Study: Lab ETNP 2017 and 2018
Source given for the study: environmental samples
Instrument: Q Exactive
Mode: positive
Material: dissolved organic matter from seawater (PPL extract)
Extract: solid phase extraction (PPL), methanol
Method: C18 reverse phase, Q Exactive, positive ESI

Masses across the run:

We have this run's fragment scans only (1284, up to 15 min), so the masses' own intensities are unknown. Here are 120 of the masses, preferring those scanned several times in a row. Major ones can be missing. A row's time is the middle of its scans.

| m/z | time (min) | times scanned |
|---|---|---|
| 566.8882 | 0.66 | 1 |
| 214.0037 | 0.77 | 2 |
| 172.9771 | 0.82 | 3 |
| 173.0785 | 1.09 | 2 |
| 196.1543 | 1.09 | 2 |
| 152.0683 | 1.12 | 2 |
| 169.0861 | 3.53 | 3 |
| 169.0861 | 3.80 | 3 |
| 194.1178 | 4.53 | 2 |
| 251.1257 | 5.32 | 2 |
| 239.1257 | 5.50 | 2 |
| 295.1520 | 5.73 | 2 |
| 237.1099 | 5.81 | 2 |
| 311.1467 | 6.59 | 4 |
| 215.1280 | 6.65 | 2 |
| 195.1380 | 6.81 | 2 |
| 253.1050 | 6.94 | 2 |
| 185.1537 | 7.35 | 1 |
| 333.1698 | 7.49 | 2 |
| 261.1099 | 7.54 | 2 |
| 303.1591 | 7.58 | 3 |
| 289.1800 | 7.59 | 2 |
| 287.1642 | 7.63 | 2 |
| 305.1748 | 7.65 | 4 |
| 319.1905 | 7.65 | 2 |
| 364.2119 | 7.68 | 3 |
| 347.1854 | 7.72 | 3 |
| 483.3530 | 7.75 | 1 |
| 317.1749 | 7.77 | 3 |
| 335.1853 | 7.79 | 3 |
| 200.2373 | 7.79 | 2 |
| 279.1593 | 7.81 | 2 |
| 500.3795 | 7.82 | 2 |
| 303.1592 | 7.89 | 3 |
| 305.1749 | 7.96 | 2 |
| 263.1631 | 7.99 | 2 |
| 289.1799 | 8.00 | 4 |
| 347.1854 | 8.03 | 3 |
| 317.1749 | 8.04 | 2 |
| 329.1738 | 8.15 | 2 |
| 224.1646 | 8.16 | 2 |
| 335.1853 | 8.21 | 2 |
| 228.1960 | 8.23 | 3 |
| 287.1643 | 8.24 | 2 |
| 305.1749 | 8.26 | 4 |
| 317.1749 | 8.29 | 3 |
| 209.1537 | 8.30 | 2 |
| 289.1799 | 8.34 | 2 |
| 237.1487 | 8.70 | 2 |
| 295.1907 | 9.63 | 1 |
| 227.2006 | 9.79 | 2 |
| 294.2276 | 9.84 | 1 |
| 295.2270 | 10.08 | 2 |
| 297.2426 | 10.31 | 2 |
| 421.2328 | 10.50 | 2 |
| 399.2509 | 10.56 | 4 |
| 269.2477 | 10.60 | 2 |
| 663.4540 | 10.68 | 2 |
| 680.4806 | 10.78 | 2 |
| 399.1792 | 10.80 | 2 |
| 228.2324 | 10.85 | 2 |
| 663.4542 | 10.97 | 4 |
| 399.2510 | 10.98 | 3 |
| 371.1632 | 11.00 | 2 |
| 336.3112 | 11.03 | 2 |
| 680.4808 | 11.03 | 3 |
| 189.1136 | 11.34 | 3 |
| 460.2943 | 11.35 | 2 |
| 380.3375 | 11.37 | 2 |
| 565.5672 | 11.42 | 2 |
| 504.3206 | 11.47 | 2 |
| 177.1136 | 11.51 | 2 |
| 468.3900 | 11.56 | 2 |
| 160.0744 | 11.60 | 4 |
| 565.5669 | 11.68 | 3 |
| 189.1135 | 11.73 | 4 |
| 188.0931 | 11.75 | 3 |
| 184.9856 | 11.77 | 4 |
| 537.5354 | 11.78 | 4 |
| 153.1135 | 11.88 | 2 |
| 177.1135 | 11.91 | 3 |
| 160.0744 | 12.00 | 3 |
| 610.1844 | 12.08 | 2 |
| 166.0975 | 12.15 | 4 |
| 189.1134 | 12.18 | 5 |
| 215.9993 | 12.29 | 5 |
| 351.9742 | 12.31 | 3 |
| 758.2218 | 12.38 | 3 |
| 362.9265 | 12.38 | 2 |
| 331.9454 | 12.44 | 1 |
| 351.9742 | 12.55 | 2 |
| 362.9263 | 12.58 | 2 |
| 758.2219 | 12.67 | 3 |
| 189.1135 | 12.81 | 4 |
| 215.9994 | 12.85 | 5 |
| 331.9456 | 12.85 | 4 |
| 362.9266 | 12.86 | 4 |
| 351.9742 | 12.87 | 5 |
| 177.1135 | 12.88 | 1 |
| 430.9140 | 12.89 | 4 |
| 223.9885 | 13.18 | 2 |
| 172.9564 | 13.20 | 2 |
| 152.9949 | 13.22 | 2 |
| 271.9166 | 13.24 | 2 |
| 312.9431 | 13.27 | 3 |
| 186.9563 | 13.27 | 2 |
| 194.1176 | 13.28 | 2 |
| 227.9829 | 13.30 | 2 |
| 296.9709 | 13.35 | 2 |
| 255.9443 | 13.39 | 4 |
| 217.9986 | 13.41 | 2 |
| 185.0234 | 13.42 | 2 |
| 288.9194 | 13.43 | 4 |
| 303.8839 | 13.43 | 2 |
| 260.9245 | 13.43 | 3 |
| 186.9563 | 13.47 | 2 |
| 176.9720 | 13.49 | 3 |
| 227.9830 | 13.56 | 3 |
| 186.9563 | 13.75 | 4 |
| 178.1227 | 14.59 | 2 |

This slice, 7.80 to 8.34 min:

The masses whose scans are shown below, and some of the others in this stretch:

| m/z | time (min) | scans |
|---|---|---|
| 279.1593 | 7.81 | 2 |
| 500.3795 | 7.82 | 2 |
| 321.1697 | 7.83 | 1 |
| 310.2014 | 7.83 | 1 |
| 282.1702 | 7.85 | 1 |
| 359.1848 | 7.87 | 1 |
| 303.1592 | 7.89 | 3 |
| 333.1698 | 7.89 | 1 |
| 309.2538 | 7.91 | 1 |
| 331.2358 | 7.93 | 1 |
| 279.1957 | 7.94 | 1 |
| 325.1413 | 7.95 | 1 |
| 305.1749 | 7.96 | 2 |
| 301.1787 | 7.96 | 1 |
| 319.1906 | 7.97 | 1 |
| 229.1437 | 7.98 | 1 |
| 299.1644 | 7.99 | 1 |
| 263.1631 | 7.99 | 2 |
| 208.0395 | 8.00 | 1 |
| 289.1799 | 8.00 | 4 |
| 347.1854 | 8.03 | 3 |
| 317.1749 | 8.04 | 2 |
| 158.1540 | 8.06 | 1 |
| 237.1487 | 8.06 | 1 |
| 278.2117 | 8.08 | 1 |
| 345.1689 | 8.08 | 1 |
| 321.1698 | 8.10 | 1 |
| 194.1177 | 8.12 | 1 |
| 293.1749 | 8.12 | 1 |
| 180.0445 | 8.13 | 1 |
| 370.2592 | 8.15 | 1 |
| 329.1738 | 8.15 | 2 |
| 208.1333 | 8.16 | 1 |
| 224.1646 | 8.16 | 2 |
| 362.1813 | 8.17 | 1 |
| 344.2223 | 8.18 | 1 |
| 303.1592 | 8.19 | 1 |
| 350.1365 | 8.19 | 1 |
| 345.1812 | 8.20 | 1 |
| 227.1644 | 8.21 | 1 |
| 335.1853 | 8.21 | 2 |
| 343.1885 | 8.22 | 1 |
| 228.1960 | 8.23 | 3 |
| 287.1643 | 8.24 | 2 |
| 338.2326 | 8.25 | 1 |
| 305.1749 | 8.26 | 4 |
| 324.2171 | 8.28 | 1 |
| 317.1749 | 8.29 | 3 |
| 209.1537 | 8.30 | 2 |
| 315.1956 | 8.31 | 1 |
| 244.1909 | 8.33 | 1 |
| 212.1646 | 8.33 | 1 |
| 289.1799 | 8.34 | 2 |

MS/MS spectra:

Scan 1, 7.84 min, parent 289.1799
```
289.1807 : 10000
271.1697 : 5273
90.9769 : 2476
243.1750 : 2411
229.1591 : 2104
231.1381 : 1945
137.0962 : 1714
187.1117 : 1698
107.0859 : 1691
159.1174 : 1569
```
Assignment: The ion is C18H25O3+. Estimated probability 0.99.
Structure candidates for C18H24O3 [M+H]+, most likely first: CC(=O)C=CC=C(C)C=CC1=C(C)C(=O)C(O)CC1(C)C: 0.19 | other: 0.81
Fragment ions: 107.0859 = C8H11+ | 137.0962 = C9H13O+ | 159.1174 = C12H15+ | 187.1117 = C13H15O+ | 229.1591 = C16H21O+ | 231.1381 = C15H19O2+ | 243.1750 = C17H23O+ | 271.1697 = C18H23O2+ | 289.1807 = C18H25O3+ (precursor)

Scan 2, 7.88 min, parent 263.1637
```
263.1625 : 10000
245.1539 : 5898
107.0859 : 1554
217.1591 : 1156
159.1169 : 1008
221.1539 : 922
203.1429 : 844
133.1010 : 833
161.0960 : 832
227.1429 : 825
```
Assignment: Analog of parthenolide (C=C1C(=O)OC2C1CCC(C)=CCCC1(C)OC21); mass difference +14.0157, +CH2. (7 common, 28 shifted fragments) Likely C16H22O3, observed as [M+H]+. Most simply one more CH2 (methylated form or homolog), position undetermined. The link is tentative.
Fragment ions: 107.0859 = C8H11+ | 133.1010 = C10H13+ | 159.1169 = C12H15+ | 161.0960 = C11H13O+ | 203.1429 = C14H19O+ | 217.1591 = C15H21O+ | 227.1429 = C16H19O+ | 245.1539 = C16H21O2+ | 263.1625 = C16H23O3+ (precursor)

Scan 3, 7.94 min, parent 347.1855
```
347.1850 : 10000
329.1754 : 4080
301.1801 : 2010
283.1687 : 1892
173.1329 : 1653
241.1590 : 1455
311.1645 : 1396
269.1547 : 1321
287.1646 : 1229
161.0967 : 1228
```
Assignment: The ion is C20H27O5+. Estimated probability 1.00.
Fragment ions: 161.0967 = C11H13O+ | 173.1329 = C13H17+ | 241.1590 = C17H21O+ | 269.1547 = C18H21O2+ | 283.1687 = C19H23O2+ | 287.1646 = C18H23O3+ | 301.1801 = C19H25O3+ | 311.1645 = C20H23O3+ | 329.1754 = C20H25O4+ | 347.1850 = C20H27O5+ (precursor)

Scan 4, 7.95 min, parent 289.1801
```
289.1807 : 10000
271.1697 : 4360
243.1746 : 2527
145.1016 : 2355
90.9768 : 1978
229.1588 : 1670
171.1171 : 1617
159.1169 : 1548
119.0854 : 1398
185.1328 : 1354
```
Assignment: The ion is C18H25O3+. Estimated probability 0.99.
Fragment ions: 119.0854 = C9H11+ | 145.1016 = C11H13+ | 159.1169 = C12H15+ | 171.1171 = C13H15+ | 185.1328 = C14H17+ | 229.1588 = C16H21O+ | 243.1746 = C17H23O+ | 271.1697 = C18H23O2+ | 289.1807 = C18H25O3+ (precursor)

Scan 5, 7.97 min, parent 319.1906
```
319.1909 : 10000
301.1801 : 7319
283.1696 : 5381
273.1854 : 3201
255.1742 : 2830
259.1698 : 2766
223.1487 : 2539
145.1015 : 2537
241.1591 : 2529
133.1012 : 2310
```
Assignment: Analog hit: 3,8,12,16-tetramethyl-7,18-dioxatricyclo[13.3.0.06,8]octadeca-2,11,15-trien-17-one | CC1=CCCC2(C)OC2CCC(C)=CC2OC(=O)C(C)=C2CC1 | [M+H]+ | delta +1.9793 | +O -CH2. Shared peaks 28, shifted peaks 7. Likely C19H26O4, observed as [M+H]+. The link is tentative.
Fragment ions: 133.1012 = C10H13+ | 145.1015 = C11H13+ | 223.1487 = C17H19+ | 241.1591 = C17H21O+ | 255.1742 = C18H23O+ | 259.1698 = C17H23O2+ | 273.1854 = C18H25O2+ | 283.1696 = C19H23O2+ | 301.1801 = C19H25O3+ | 319.1909 = C19H27O4+ (precursor)

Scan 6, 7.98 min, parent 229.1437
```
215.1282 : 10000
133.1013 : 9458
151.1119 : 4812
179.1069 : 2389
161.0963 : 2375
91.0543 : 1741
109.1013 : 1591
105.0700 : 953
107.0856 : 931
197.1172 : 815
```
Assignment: C12H21O4+; most likely C12H20O4 as [M+H]+. No structure assigned. Estimated probability 0.99.
Fragment ions: 91.0543 = C7H7+ | 105.0700 = C8H9+ | 107.0856 = C8H11+ | 109.1013 = C8H13+ | 133.1013 = C10H13+ | 151.1119 = C10H15O+ | 161.0963 = C11H13O+ | 179.1069 = C11H15O2+ | 197.1172 = C11H17O3+ | 215.1282 = C11H19O4+

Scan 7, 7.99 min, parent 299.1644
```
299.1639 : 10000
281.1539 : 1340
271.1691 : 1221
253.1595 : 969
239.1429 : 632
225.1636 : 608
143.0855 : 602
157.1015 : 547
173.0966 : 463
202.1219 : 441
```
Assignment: The ion is C19H23O3+. Estimated probability 1.00.
Fragment ions: 143.0855 = C11H11+ | 157.1015 = C12H13+ | 173.0966 = C12H13O+ | 225.1636 = C17H21+ | 239.1429 = C17H19O+ | 253.1595 = C18H21O+ | 271.1691 = C18H23O2+ | 281.1539 = C19H21O2+ | 299.1639 = C19H23O3+ (precursor)

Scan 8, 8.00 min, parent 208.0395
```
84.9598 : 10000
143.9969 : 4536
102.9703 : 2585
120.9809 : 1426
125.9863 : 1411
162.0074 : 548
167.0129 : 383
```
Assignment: Probably not a sample metabolite as such: calcium adduct ion, CaC7H10N3O2+. Estimated probability 0.80.

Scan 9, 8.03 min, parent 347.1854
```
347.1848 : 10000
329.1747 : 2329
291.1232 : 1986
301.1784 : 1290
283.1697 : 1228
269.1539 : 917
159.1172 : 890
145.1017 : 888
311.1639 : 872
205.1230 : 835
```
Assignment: The ion is C20H27O5+. Estimated probability 1.00.
Fragment ions: 145.1017 = C11H13+ | 159.1172 = C12H15+ | 205.1230 = C13H17O2+ | 269.1539 = C18H21O2+ | 283.1697 = C19H23O2+ | 291.1232 = C16H19O5+ | 311.1639 = C20H23O3+ | 329.1747 = C20H25O4+ | 347.1848 = C20H27O5+ (precursor)

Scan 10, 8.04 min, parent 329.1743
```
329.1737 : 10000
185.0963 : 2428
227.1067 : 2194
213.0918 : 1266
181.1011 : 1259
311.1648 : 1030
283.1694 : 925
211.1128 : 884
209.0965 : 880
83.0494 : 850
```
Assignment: The ion is C20H25O4+. Estimated probability 0.95.
Fragment ions: 83.0494 = C5H7O+ | 181.1011 = C14H13+ | 185.0963 = C13H13O+ | 209.0965 = C15H13O+ | 211.1128 = C15H15O+ | 213.0918 = C14H13O2+ | 227.1067 = C15H15O2+ | 283.1694 = C19H23O2+ | 311.1648 = C20H23O3+ | 329.1737 = C20H25O4+ (precursor)

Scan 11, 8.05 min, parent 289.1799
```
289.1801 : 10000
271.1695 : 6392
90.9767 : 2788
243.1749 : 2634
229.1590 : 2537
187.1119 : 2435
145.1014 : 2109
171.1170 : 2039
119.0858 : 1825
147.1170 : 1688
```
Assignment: The ion is C18H25O3+. Estimated probability 0.99.
Structure candidates for C18H24O3 [M+H]+, most likely first: CC(=O)C=CC=C(C)C=CC1=C(C)C(=O)C(O)CC1(C)C: 0.19 | CC12CCC3C(CCC45CC(=O)CCC34O5)C1CCC2=O: 0.04 | Hynapene B, CC1=C(C=CC=CC(=O)O)C2C(C)CC(C)CC2CC1=O: 0.03 | other: 0.74
Fragment ions: 119.0858 = C9H11+ | 145.1014 = C11H13+ | 147.1170 = C11H15+ | 171.1170 = C13H15+ | 187.1119 = C13H15O+ | 229.1590 = C16H21O+ | 243.1749 = C17H23O+ | 271.1695 = C18H23O2+ | 289.1801 = C18H25O3+ (precursor)

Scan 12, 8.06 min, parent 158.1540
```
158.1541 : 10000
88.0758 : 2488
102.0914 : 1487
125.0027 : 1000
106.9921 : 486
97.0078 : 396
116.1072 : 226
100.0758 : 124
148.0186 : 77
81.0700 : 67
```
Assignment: C9H20NO+; most likely C9H19NO as [M+H]+. No structure assigned. Estimated probability 0.97.
Fragment ions: 88.0758 = C4H10NO+ | 100.0758 = C5H10NO+ | 102.0914 = C5H12NO+ | 116.1072 = C6H14NO+ | 158.1541 = C9H20NO+ (precursor)

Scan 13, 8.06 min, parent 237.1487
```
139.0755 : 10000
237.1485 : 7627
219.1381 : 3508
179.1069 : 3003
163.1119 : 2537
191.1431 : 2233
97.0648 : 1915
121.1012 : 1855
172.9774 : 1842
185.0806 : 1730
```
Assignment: C14H21O3+; most likely C14H20O3 as [M+H]+. No structure assigned. Estimated probability 0.83.
Fragment ions: 97.0648 = C6H9O+ | 121.1012 = C9H13+ | 139.0755 = C8H11O2+ | 163.1119 = C11H15O+ | 179.1069 = C11H15O2+ | 191.1431 = C13H19O+ | 219.1381 = C14H19O2+ | 237.1485 = C14H21O3+ (precursor)

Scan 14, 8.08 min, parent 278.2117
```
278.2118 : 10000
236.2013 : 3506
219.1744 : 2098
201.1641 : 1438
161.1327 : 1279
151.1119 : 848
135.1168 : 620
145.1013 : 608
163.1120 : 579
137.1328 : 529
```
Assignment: C17H28NO2+; most likely C17H27NO2 as [M+H]+. No structure assigned. Estimated probability 0.90.
Fragment ions: 135.1168 = C10H15+ | 137.1328 = C10H17+ | 145.1013 = C11H13+ | 151.1119 = C10H15O+ | 161.1327 = C12H17+ | 163.1120 = C11H15O+ | 201.1641 = C15H21+ | 219.1744 = C15H23O+ | 236.2013 = C15H26NO+ | 278.2118 = C17H28NO2+ (precursor)

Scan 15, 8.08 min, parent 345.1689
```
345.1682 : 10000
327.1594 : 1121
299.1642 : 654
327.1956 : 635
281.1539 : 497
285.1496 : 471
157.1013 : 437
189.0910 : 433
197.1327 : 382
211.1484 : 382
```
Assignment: The ion is C20H25O5+. Estimated probability 1.00.
Fragment ions: 157.1013 = C12H13+ | 189.0910 = C12H13O2+ | 197.1327 = C15H17+ | 211.1484 = C16H19+ | 281.1539 = C19H21O2+ | 285.1496 = C18H21O3+ | 299.1642 = C19H23O3+ | 327.1594 = C20H23O4+ | 345.1682 = C20H25O5+ (precursor)

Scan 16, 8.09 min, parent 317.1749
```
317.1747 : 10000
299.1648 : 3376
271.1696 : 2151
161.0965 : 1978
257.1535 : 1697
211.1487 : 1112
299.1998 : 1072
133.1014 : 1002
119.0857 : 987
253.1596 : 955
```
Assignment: The ion is C19H25O4+. Estimated probability 1.00.
Fragment ions: 119.0857 = C9H11+ | 133.1014 = C10H13+ | 161.0965 = C11H13O+ | 211.1487 = C16H19+ | 253.1596 = C18H21O+ | 257.1535 = C17H21O2+ | 271.1696 = C18H23O2+ | 299.1648 = C19H23O3+ | 317.1747 = C19H25O4+ (precursor)

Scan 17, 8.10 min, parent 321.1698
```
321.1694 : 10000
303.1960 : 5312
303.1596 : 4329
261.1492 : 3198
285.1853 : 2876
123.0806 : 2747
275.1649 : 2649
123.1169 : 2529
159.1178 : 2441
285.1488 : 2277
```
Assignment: C18H25O5+; most likely C18H24O5 as [M+H]+. No structure assigned. Estimated probability 0.84.
Fragment ions: 123.0806 = C8H11O+ | 123.1169 = C9H15+ | 159.1178 = C12H15+ | 261.1492 = C16H21O3+ | 275.1649 = C17H23O3+ | 285.1488 = C18H21O3+ | 303.1596 = C18H23O4+ | 321.1694 = C18H25O5+ (precursor)

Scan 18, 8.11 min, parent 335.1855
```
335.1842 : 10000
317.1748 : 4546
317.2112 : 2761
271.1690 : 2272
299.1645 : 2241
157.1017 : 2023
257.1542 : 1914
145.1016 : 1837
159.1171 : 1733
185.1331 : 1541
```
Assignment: The ion is C19H27O5+. Estimated probability 1.00.
Fragment ions: 145.1016 = C11H13+ | 157.1017 = C12H13+ | 159.1171 = C12H15+ | 185.1331 = C14H17+ | 257.1542 = C17H21O2+ | 271.1690 = C18H23O2+ | 299.1645 = C19H23O3+ | 317.1748 = C19H25O4+ | 335.1842 = C19H27O5+ (precursor)

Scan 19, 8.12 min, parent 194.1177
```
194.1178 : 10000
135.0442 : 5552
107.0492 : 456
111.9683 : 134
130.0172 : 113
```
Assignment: The ion is C11H16NO2+. Estimated probability 0.99.
Fragment ions: 107.0492 = C7H7O+ | 135.0442 = C8H7O2+ | 194.1178 = C11H16NO2+ (precursor)

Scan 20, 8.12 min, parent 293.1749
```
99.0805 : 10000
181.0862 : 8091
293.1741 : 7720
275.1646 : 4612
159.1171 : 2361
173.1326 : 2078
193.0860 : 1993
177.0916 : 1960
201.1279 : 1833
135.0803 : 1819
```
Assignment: The ion is C17H25O4+. Estimated probability 1.00.
Fragment ions: 99.0805 = C6H11O+ | 135.0803 = C9H11O+ | 159.1171 = C12H15+ | 173.1326 = C13H17+ | 177.0916 = C11H13O2+ | 181.0862 = C10H13O3+ | 193.0860 = C11H13O3+ | 201.1279 = C14H17O+ | 275.1646 = C17H23O3+ | 293.1741 = C17H25O4+ (precursor)

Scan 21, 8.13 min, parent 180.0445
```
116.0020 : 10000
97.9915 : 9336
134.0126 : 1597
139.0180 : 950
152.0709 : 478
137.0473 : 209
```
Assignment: Probably not a sample metabolite as such: calcium adduct ion, CaC6H10N3O+. Estimated probability 0.79.

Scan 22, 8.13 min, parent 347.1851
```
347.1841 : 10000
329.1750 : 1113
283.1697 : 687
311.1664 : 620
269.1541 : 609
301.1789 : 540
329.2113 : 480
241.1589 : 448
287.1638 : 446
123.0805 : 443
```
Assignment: The ion is C20H27O5+. Estimated probability 0.99.
Fragment ions: 123.0805 = C8H11O+ | 241.1589 = C17H21O+ | 269.1541 = C18H21O2+ | 283.1697 = C19H23O2+ | 287.1638 = C18H23O3+ | 329.1750 = C20H25O4+ | 347.1841 = C20H27O5+ (precursor)

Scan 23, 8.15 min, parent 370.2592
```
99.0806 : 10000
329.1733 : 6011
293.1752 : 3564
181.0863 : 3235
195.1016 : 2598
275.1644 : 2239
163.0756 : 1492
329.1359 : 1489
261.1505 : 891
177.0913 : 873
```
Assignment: Ion formula probably C20H36NO5+. Estimated probability 0.90.
Fragment ions: 99.0806 = C6H11O+ | 163.0756 = C10H11O2+ | 177.0913 = C11H13O2+ | 181.0863 = C10H13O3+ | 195.1016 = C11H15O3+ | 275.1644 = C17H23O3+ | 293.1752 = C17H25O4+

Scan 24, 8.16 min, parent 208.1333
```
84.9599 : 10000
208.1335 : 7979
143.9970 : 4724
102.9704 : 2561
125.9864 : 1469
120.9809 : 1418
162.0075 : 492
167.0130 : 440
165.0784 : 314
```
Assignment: Ion formula probably C12H18NO2+. Some main peaks are unassigned, so the spectrum may be mixed.

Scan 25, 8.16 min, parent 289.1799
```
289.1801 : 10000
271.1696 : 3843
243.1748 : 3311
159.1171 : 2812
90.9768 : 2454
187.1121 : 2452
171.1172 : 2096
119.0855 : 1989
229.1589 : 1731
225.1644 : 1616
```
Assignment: The ion is C18H25O3+. Estimated probability 0.99.
Fragment ions: 119.0855 = C9H11+ | 159.1171 = C12H15+ | 171.1172 = C13H15+ | 187.1121 = C13H15O+ | 225.1644 = C17H21+ | 229.1589 = C16H21O+ | 243.1748 = C17H23O+ | 271.1696 = C18H23O2+ | 289.1801 = C18H25O3+ (precursor)

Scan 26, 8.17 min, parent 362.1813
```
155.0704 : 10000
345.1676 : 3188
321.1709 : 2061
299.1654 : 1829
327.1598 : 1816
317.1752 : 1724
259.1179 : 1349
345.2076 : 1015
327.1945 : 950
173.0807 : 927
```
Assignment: Tentatively CC1CC(=O)OC(C)CC(=O)OC(C)CC(=O)OC(C)CC(=O)O1 or a related isomer (C16H24O8, [M+NH4]+).

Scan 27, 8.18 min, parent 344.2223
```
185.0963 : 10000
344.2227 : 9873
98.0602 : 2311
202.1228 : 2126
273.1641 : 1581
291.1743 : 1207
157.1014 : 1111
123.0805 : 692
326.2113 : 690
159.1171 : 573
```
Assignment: The ion is C21H30NO3+. Estimated probability 1.00.
Fragment ions: 98.0602 = C5H8NO+ | 123.0805 = C8H11O+ | 157.1014 = C12H13+ | 159.1171 = C12H15+ | 185.0963 = C13H13O+ | 202.1228 = C13H16NO+ | 273.1641 = C21H21+ | 291.1743 = C21H23O+ | 326.2113 = C21H28NO2+ | 344.2227 = C21H30NO3+ (precursor)

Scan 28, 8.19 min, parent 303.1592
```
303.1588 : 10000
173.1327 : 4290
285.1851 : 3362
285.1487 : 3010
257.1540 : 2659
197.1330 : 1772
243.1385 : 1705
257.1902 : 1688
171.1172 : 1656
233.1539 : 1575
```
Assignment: The ion is C18H23O4+. Estimated probability 0.99.
Fragment ions: 171.1172 = C13H15+ | 173.1327 = C13H17+ | 197.1330 = C15H17+ | 233.1539 = C15H21O2+ | 243.1385 = C16H19O2+ | 257.1540 = C17H21O2+ | 285.1487 = C18H21O3+ | 303.1588 = C18H23O4+ (precursor)

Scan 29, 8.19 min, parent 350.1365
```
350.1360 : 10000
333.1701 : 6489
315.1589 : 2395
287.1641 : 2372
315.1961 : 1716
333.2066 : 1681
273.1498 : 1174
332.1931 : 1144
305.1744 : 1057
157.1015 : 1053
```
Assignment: Ion formula probably C19H21NNaO4+. This ion alone may not settle the call.

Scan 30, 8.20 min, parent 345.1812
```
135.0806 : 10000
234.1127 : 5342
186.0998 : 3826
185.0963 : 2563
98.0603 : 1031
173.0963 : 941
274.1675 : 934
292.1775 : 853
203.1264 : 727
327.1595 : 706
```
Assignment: C19H25N2O4+; most likely C19H24N2O4 as [M+H]+. No structure assigned. Estimated probability 0.77.
Fragment ions: 98.0603 = C5H8NO+ | 135.0806 = C9H11O+ | 173.0963 = C12H13O+ | 185.0963 = C13H13O+ | 234.1127 = C13H16NO3+

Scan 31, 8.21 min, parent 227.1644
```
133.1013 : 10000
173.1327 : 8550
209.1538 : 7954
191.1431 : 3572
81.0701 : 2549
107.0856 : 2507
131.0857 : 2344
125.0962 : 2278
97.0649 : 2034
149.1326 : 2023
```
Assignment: The ion is C13H23O3+. Estimated probability 1.00.
Fragment ions: 81.0701 = C6H9+ | 97.0649 = C6H9O+ | 107.0856 = C8H11+ | 125.0962 = C8H13O+ | 131.0857 = C10H11+ | 133.1013 = C10H13+ | 149.1326 = C11H17+ | 173.1327 = C13H17+ | 191.1431 = C13H19O+ | 209.1538 = C13H21O2+

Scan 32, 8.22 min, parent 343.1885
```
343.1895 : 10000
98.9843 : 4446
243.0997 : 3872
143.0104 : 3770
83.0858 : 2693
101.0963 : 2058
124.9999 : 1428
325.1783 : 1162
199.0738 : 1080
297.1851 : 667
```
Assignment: Tentatively bis(2-butoxyethyl) 2-hydroxyethyl phosphate, CCCCOCCOP(=O)(OCCO)OCCOCCCC (C14H31O7P, [M+H]+). Estimated probability 0.60. Class: Organic phosphoric acids and derivatives.
Structure candidates for C14H31O7P [M+H]+, most likely first: bis(2-butoxyethyl) 2-hydroxyethyl phosphate, CCCCOCCOP(=O)(OCCO)OCCOCCCC: 0.60 | CCCCOCCOCCOP(=O)(O)OCCOCCCC (in silico): 0.05 | other: 0.35
Fragment ions: 83.0858 = C6H11+ | 98.9843 = H4O4P+ | 101.0963 = C6H13O+ | 124.9999 = C2H6O4P+ | 143.0104 = C2H8O5P+ | 199.0738 = C6H16O5P+ | 243.0997 = C8H20O6P+ | 325.1783 = C14H30O6P+ | 343.1895 = C14H32O7P+ (precursor)

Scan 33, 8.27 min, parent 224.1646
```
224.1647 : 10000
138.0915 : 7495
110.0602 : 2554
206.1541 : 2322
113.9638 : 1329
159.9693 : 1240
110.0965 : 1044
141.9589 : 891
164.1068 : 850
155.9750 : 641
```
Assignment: The ion is C13H22NO2+. Estimated probability 1.00.
Fragment ions: 110.0602 = C6H8NO+ | 110.0965 = C7H12N+ | 138.0915 = C8H12NO+ | 164.1068 = C10H14NO+ | 206.1541 = C13H20NO+ | 224.1647 = C13H22NO2+ (precursor)

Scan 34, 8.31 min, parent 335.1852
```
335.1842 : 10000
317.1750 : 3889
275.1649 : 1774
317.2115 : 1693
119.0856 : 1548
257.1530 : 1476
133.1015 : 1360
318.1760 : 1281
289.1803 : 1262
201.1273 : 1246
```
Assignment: The ion is C19H27O5+. Estimated probability 0.99.
Fragment ions: 119.0856 = C9H11+ | 133.1015 = C10H13+ | 201.1273 = C14H17O+ | 257.1530 = C17H21O2+ | 275.1649 = C17H23O3+ | 289.1803 = C18H25O3+ | 317.1750 = C19H25O4+ | 335.1842 = C19H27O5+ (precursor)

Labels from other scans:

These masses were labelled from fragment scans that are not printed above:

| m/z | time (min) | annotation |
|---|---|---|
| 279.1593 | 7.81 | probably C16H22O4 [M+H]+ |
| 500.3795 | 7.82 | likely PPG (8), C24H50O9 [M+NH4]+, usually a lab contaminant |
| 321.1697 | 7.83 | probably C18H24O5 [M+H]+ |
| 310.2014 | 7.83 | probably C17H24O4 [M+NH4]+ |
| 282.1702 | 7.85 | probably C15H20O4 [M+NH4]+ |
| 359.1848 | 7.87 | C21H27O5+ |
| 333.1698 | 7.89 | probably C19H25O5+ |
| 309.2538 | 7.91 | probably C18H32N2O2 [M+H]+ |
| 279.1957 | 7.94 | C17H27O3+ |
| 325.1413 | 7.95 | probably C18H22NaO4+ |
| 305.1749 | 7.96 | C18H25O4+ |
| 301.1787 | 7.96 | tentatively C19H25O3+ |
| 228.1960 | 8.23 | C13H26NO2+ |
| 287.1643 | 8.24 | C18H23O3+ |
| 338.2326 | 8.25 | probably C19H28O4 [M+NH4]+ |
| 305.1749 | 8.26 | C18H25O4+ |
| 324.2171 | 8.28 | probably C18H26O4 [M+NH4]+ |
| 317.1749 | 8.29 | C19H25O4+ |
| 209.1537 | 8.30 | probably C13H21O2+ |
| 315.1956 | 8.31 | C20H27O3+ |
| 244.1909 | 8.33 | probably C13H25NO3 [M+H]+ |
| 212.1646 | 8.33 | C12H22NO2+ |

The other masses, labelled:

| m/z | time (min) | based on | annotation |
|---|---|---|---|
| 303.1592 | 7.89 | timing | probably [M+H-H2O]+ of the molecule that gives 321.1697 (C18H24O5) |
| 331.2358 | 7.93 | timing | probably [M+Na]+ of the molecule that gives 309.2538 (C18H32N2O2) |
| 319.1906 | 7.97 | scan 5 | probably C19H26O4 [M+H]+ |
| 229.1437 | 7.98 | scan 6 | probably C12H20O4 [M+H]+ |
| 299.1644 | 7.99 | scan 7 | C19H23O3+ |
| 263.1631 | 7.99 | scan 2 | probably C16H22O3 [M+H]+ |
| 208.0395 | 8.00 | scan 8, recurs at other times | probably a calcium adduct ion (perhaps background, or a peak's tail) |
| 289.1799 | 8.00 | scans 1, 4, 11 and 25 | C18H25O3+ |
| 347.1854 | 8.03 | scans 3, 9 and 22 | C20H27O5+ |
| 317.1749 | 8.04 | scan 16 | C19H25O4+ |
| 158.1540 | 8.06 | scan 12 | probably C9H19NO [M+H]+ |
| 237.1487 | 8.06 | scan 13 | probably C14H20O3 [M+H]+ |
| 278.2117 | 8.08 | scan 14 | probably C17H27NO2 [M+H]+ |
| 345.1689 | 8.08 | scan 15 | C20H25O5+ |
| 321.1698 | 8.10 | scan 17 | probably C18H24O5 [M+H]+ |
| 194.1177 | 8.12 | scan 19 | C11H16NO2+ |
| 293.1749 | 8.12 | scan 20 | C17H25O4+ |
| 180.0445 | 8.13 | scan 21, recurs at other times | probably a calcium adduct ion (perhaps background, or a peak's tail) |
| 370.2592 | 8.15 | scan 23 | tentatively C20H36NO5+ |
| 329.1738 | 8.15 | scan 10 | C20H25O4+ |
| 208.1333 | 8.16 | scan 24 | tentatively C12H18NO2+ (the spectrum may be mixed) |
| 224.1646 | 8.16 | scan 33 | C13H22NO2+ |
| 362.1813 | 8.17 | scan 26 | tentatively CC1CC(=O)OC(C)CC(=O)OC(C)CC(=O)OC(C)CC(=O)O1 or an isomer, C16H24O8 [M+NH4]+ |
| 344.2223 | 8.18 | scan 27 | C21H30NO3+ |
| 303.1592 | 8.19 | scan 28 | C18H23O4+ |
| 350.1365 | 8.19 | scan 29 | tentatively C19H21NNaO4+ |
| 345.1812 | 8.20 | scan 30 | probably C19H24N2O4 [M+H]+ |
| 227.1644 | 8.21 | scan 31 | C13H23O3+ |
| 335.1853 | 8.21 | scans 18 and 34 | C19H27O5+ |
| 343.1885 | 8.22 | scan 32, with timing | tentatively bis(2-butoxyethyl) 2-hydroxyethyl phosphate, C14H31O7P [M+H]+, usually a lab contaminant, though it may just be [M+Na]+ of the molecule that gives 338.2326 (C19H28O4) |
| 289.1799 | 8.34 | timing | probably [M+H-H2O]+ of the molecule that gives 324.2171 (C18H26O4) |

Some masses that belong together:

- At 7.83 min, 2 masses probably come from one molecule, C18H24O5: 321.1697 [M+H]+ and 303.1592 [M+H-H2O]+.
- At 7.91 min, 2 masses probably come from one molecule, C18H32N2O2: 309.2538 [M+H]+ and 331.2358 [M+Na]+.
- At 8.28 min, 2 masses probably come from one molecule, C18H26O4: 324.2171 [M+NH4]+ and 289.1799 [M+H-H2O]+.